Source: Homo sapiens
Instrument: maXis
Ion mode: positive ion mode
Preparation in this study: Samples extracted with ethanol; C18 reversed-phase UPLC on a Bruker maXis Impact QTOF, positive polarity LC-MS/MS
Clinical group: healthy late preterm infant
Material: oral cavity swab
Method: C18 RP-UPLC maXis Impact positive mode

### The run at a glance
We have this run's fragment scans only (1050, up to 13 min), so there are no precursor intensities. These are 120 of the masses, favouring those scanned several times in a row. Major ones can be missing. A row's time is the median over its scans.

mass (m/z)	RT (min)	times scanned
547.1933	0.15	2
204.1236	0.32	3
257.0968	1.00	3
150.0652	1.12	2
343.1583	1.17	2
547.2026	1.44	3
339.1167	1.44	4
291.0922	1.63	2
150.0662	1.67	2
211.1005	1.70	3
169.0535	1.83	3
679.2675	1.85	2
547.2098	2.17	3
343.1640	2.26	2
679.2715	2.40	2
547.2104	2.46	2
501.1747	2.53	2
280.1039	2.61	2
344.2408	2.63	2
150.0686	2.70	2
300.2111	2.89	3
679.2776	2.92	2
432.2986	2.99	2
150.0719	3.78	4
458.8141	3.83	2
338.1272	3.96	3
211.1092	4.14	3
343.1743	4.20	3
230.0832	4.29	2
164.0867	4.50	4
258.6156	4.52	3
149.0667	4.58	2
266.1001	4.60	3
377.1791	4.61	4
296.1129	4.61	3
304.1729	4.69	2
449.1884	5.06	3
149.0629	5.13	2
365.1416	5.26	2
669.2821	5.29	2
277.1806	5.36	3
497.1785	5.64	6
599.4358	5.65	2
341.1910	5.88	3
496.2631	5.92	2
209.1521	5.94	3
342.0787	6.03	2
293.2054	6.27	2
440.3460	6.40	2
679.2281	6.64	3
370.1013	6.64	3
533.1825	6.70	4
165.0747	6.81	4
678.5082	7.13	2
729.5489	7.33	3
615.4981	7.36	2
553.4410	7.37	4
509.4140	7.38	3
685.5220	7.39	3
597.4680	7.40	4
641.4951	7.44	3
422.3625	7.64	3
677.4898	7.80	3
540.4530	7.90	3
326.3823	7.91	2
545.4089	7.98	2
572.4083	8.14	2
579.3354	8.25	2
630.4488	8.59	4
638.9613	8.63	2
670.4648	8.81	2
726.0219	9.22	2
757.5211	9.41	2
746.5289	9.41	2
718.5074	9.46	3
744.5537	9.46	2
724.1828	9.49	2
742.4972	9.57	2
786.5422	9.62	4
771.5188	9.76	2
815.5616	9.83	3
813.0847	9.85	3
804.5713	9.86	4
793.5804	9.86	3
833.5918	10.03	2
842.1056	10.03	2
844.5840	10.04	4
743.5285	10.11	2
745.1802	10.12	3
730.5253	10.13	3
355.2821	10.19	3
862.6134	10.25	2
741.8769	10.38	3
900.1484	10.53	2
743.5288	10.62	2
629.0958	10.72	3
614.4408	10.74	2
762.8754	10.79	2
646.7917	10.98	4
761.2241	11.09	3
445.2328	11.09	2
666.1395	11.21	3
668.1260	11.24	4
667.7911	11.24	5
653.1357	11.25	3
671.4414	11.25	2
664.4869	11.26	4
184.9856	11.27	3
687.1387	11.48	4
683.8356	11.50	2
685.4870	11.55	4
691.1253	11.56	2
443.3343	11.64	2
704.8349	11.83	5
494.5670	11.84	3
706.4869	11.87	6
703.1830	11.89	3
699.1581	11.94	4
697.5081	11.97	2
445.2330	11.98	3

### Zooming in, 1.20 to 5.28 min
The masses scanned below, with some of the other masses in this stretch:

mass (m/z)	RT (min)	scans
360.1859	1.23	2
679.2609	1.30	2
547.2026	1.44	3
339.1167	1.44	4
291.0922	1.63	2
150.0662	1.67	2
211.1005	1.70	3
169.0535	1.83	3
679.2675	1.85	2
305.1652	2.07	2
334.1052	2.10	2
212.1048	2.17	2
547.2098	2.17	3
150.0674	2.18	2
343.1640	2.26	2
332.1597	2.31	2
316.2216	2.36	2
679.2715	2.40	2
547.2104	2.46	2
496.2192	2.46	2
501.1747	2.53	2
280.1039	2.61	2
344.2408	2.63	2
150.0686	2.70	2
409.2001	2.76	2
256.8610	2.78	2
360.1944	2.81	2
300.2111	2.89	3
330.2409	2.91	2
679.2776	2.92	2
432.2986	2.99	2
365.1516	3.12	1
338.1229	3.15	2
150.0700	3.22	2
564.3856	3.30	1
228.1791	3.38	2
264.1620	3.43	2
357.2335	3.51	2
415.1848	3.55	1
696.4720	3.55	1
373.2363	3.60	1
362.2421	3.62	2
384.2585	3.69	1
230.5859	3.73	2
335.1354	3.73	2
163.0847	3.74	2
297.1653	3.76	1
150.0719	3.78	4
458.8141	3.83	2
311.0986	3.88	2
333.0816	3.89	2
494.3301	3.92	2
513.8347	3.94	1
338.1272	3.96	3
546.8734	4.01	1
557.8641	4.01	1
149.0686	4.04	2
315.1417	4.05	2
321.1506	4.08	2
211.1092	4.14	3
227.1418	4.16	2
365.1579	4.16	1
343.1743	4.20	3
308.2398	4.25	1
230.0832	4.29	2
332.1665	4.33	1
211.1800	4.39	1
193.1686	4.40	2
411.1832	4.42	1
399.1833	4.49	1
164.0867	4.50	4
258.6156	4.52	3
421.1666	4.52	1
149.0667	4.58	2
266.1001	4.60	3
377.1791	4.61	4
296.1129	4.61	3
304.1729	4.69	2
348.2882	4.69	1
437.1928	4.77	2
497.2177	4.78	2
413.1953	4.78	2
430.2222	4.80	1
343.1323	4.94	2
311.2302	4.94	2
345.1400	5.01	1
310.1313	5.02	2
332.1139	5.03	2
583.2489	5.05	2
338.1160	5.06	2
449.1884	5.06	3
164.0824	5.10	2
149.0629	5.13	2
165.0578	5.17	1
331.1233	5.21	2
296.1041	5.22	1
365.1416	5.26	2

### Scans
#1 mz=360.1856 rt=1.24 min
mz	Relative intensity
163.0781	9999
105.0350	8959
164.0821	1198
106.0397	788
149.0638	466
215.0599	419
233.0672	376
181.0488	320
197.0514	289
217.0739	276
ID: The ion is C20H26NO5+.

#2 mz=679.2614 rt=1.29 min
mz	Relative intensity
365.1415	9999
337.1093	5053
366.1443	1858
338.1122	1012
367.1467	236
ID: Ranked ion formulas (unconfirmed): C33H43O15+, score 0.31.

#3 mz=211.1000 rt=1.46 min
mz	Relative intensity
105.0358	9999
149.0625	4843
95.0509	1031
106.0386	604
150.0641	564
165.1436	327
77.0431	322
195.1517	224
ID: Ranked ion formulas (unconfirmed): C8H19O4S+, score 0.66. If right, neutral C8H18O4S, [M+H]+. If C8H19O4S+: peaks explained: 149.0625 C6H13O2S+, 105.0358 C4H9OS+, 95.0509 C6H7O+.

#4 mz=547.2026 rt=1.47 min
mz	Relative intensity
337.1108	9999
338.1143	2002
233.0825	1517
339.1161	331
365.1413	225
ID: Ranked ion formulas (unconfirmed): C32H32KN2O4+, score 0.09.

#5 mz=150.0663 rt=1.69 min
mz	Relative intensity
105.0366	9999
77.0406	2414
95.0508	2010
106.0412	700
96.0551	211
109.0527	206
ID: C7H8N3O+; most likely C7H7N3O as [M+H]+. No structure assigned. Some main peaks are unassigned, so the spectrum may be mixed.

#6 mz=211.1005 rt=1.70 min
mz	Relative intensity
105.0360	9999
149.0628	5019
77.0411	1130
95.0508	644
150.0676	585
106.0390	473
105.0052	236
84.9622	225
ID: Ranked ion formulas (unconfirmed): C8H19O4S+, score 0.30.

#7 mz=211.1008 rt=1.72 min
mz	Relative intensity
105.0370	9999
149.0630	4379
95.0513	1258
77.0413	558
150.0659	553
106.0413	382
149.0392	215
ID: Ranked ion formulas (unconfirmed): C8H19O4S+, score 0.12.

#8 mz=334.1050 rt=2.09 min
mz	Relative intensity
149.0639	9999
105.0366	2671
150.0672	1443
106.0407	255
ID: Ranked ion formulas (unconfirmed): C12H20N3O6S+, score 0.12.

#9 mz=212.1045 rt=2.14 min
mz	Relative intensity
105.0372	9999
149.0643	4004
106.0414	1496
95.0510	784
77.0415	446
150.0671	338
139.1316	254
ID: Fragments with one fitting formula: 95.0510 C6H7O+. Ranked ion formulas (unconfirmed): C6H18N3O3S+, score 0.08.

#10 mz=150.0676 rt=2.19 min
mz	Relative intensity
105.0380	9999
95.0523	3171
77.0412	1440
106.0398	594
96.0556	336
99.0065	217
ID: Best ion formula, uncertain: C7H8N3O+. This scan alone may not settle the call. Some main peaks are unassigned, so the spectrum may be mixed.

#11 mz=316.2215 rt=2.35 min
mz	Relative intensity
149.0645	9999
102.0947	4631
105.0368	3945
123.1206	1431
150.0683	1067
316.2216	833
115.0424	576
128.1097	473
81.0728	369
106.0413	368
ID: Best ion formula, uncertain: C15H30N3O4+. This spectrum alone may not be enough to confirm it. Some main peaks are unassigned, so the spectrum may be mixed.

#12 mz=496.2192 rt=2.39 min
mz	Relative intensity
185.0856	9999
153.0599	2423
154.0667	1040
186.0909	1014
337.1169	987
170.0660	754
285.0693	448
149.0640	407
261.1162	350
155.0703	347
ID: Ranked ion formulas (unconfirmed): C21H38NO10S+, score 0.12.

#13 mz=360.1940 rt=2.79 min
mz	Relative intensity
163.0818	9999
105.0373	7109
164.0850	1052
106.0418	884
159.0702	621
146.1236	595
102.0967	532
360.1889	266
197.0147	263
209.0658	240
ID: Best ion formula, uncertain: C16H30N3O4S+. This scan alone may not settle the call. Some main peaks are unassigned, so the spectrum may be mixed.

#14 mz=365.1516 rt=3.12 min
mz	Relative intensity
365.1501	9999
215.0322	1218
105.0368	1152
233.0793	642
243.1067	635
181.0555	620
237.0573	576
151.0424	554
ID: Best ion formula, uncertain: C19H22N2NaO4+. This ion alone may not settle the call.
Assigned peaks:
  365.1501: C19H22N2NaO4+ (precursor)
  237.0573: C15H9O3+

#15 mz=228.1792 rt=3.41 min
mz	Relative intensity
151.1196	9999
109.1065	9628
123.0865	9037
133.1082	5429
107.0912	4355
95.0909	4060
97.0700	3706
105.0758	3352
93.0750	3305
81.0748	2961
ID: Not annotated.

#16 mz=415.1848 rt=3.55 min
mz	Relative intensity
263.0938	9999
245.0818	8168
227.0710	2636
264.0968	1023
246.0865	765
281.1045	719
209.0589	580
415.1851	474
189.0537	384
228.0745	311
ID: Ranked ion formulas (unconfirmed): C22H27N2O6+, score 0.14.

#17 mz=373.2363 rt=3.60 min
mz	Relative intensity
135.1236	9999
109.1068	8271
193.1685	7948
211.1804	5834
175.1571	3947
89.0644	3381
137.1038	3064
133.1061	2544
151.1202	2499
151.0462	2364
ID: Mass differences fit C6H10O5 to 211.1804.

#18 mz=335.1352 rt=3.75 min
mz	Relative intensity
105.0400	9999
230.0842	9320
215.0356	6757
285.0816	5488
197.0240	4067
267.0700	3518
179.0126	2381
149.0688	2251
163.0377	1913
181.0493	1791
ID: Mass differences fit C5H8 to 267.0700. Ranked ion formulas (unconfirmed): C15H19N4O5+, score 0.20.

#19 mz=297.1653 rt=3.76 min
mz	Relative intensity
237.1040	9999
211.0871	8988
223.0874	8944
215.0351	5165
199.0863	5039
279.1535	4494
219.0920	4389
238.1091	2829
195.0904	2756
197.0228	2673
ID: Mass differences fit H2O to 279.1535. Ranked ion formulas (unconfirmed): C16H26O3P+, score 0.33.

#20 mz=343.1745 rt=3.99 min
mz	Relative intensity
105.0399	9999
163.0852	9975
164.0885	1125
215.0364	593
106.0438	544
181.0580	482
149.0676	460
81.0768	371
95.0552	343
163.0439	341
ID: Best ion formula, uncertain: C21H24N2NaO+. This ion alone may not settle the call. Some main peaks are unassigned, so the spectrum may be mixed.

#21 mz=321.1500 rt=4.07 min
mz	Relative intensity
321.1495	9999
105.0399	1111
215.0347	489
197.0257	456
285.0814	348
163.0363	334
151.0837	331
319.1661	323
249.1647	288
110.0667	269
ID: Best ion formula, uncertain: C19H22NaO3+. This ion alone may not settle the call.

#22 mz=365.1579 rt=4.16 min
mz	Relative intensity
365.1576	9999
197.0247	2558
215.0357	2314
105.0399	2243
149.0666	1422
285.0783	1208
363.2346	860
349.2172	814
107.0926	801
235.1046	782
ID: No annotation.

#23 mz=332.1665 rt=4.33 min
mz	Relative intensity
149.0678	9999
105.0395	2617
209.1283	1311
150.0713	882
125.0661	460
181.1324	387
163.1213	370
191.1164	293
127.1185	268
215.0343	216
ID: Best ion formula, uncertain: C16H27ClNO4+. This scan alone may not settle the call.
Assigned peaks:
  209.1283: C10H22ClO2+

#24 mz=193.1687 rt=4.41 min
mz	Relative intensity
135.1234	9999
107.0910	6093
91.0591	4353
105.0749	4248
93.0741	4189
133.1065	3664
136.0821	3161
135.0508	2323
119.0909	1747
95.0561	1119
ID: Unknown.

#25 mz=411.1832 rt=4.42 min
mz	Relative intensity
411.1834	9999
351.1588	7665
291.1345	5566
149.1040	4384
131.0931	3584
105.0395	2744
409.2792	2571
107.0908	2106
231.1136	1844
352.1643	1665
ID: Mass differences fit C2H4O2 to 351.1588.

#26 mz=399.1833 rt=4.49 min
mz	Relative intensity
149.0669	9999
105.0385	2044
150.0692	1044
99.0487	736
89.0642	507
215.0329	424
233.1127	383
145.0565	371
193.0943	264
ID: Best ion formula, uncertain: C23H27O6+. This scan alone may not settle the call. Some main peaks are unassigned, so the spectrum may be mixed.

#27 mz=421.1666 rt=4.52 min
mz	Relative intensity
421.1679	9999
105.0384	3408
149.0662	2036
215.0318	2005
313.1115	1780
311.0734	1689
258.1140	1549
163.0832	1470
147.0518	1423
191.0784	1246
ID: Best ion formula, uncertain: C23H26NaO6+. This ion alone may not settle the call. Some main peaks are unassigned, so the spectrum may be mixed.

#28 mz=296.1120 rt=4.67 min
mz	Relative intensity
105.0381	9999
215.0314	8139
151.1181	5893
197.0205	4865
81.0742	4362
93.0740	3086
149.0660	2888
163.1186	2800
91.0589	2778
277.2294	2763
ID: Not annotated.

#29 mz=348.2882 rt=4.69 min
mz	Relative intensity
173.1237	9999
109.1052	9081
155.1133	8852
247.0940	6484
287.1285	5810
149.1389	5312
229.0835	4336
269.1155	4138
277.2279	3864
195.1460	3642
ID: Best ion formula, uncertain: C22H38NO2+. This spectrum alone may not be enough to confirm it. Some main peaks are unassigned, so the spectrum may be mixed.

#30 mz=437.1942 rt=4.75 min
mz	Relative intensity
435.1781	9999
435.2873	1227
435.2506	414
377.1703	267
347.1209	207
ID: Best ion formula, uncertain: C24H30NaO6+.

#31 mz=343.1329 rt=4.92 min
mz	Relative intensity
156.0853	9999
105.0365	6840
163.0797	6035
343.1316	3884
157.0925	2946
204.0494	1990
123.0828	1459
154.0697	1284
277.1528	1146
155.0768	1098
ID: Best ion formula, uncertain: C13H24N2NaO5S+. This spectrum alone may not be enough to confirm it.
Assigned peaks:
  343.1316: C13H24N2NaO5S+ (precursor)
  277.1528: C13H22N2NaO3+ loss of H2O2S
  204.0494: C11H10NOS+
  163.0797: C7H15O2S+
  156.0853: C8H14NS+
  105.0365: C4H9OS+

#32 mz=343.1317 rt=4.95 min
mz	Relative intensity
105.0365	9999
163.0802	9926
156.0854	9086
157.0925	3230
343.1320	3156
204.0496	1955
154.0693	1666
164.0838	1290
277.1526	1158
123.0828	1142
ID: Best ion formula, uncertain: C13H24N2NaO5S+. This spectrum alone may not be enough to confirm it.
Assigned peaks:
  343.1320: C13H24N2NaO5S+ (precursor)
  277.1526: C13H22N2NaO3+ loss of H2O2S
  204.0496: C11H10NOS+
  163.0802: C7H15O2S+
  156.0854: C8H14NS+
  154.0693: C8H12NS+
  105.0365: C4H9OS+

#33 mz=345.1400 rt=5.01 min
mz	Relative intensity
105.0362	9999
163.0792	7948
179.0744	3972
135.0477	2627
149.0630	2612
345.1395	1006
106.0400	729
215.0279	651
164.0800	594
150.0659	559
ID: Ranked ion formulas (unconfirmed): C17H21N4O2S+, score 0.15.

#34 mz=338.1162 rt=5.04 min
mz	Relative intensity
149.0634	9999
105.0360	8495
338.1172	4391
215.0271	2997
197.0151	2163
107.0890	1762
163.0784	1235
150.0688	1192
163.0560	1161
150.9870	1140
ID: Ranked ion formulas (unconfirmed): C15H20N3O4S+, score 0.39.

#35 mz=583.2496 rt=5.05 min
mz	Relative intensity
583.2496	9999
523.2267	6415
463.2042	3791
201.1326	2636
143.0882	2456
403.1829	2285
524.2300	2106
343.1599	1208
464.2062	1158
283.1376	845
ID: Best ion formula, uncertain: C33H35N4O6+. This scan alone may not settle the call.
Assigned peaks:
  583.2496: C33H35N4O6+ (precursor)
  523.2267: C32H31N2O5+ loss of CH4N2O
  463.2042: C30H27N2O3+
  283.1376: C12H19N4O4+
  201.1326: C8H17N4O2+

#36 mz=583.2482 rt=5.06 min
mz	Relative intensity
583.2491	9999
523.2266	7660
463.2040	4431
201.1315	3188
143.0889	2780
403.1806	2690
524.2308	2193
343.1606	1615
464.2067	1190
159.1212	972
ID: Mass differences fit C2H4O2 to 523.2266, C6H12O6 to 403.1806.

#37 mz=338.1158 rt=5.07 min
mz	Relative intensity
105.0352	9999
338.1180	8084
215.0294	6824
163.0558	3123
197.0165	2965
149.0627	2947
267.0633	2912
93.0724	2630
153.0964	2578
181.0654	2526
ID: Ranked ion formulas (unconfirmed): C16H18F2N3OS+, score 0.86. If right, neutral C16H17F2N3OS, [M+H]+. If C16H18F2N3OS+: fragment formulas: 267.0633 C14H13F2OS+, 197.0165 C8H6FN2OS+, 181.0654 C13H9O+, 93.0724 C4H10FO+.

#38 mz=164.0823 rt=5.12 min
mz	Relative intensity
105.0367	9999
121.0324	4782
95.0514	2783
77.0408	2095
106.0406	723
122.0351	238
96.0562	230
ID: Best ion formula, uncertain: C8H10N3O+. Some main peaks are unassigned, so the spectrum may be mixed.

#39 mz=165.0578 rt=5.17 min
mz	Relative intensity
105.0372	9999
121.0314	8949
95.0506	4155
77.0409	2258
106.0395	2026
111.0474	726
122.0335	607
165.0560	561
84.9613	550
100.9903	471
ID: Mass differences fit C2H4O2 to 105.0372. Ranked ion formulas (unconfirmed): C6H13O3S+, score 0.49.

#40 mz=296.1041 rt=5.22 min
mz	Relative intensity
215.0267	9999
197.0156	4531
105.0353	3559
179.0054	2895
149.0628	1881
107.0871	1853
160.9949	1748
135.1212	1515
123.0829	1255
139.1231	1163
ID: Fragments with one fitting formula: 107.0871 C8H11+.

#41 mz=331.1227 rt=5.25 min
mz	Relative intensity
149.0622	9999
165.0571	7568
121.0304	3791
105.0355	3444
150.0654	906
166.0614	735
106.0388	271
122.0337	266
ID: Ranked ion formulas (unconfirmed): C16H19N4O2S+, score 0.50. If right, neutral C16H18N4O2S, [M+H]+.

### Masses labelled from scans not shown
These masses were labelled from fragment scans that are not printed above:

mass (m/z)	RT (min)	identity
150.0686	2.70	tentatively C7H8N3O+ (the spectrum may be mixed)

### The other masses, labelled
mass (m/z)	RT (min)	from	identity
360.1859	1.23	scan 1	probably C20H26NO5+
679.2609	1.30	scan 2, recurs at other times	unknown (perhaps background, or a peak's tail)
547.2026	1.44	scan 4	unknown
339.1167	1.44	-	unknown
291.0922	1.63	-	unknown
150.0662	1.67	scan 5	probably C7H7N3O [M+H]+ (the spectrum may be mixed)
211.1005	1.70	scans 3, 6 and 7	unknown
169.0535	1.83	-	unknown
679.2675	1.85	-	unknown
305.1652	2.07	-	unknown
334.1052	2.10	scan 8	unknown
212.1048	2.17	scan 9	unknown
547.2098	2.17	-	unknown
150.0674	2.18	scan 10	tentatively C7H8N3O+ (the spectrum may be mixed)
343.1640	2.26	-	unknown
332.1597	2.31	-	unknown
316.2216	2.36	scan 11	tentatively C15H30N3O4+ (the spectrum may be mixed)
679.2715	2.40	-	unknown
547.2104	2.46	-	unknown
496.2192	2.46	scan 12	unknown
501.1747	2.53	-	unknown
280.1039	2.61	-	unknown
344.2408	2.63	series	probably a PEG-type polymer or detergent, one of a series with steps of C2H4O
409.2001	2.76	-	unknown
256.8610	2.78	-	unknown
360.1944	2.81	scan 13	tentatively C16H30N3O4S+ (the spectrum may be mixed)
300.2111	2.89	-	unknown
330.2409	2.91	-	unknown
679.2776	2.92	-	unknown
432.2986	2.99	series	probably a PEG-type polymer or detergent, one of a series with steps of C2H4O
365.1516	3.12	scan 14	tentatively C19H22N2NaO4+
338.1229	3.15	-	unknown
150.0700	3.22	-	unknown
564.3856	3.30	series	probably a PEG-type polymer or detergent, one of a series with steps of C2H4O
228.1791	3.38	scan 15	unknown
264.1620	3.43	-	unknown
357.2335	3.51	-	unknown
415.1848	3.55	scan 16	unknown
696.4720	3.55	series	probably a PEG-type polymer or detergent, one of a series with steps of C2H4O
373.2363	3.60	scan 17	unknown
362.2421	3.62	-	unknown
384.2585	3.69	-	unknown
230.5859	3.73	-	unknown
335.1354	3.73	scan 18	unknown
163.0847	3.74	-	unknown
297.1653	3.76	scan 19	unknown
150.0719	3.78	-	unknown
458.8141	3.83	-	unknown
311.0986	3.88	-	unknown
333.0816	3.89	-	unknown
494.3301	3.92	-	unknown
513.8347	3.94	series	probably a PEG-type polymer or detergent, one of a series with steps of C2H4O
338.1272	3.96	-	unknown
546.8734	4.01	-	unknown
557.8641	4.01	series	probably a PEG-type polymer or detergent, one of a series with steps of C2H4O
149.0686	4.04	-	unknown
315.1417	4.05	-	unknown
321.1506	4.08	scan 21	tentatively C19H22NaO3+
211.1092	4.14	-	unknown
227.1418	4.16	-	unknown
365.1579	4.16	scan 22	unknown
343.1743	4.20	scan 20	tentatively C21H24N2NaO+ (the spectrum may be mixed)
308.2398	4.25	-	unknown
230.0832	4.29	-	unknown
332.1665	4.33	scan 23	tentatively C16H27ClNO4+
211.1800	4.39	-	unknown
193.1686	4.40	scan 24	unknown
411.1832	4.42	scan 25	unknown
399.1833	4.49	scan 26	tentatively C23H27O6+ (the spectrum may be mixed)
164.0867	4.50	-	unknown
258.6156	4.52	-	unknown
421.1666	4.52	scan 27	tentatively C23H26NaO6+ (the spectrum may be mixed)
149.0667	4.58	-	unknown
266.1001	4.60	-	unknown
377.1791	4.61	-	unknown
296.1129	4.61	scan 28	unknown
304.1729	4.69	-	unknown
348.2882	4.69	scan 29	tentatively C22H38NO2+ (the spectrum may be mixed)
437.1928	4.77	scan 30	tentatively C24H30NaO6+
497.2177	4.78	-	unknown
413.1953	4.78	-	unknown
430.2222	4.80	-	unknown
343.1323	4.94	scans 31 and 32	tentatively C13H24N2NaO5S+
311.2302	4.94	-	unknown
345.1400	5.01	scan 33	unknown
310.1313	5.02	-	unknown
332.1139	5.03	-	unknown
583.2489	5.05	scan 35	tentatively C33H35N4O6+
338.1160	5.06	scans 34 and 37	unknown
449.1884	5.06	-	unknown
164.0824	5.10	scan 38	tentatively C8H10N3O+ (the spectrum may be mixed)
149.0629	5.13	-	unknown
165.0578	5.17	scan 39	unknown
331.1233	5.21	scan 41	unknown
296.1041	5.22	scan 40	unknown
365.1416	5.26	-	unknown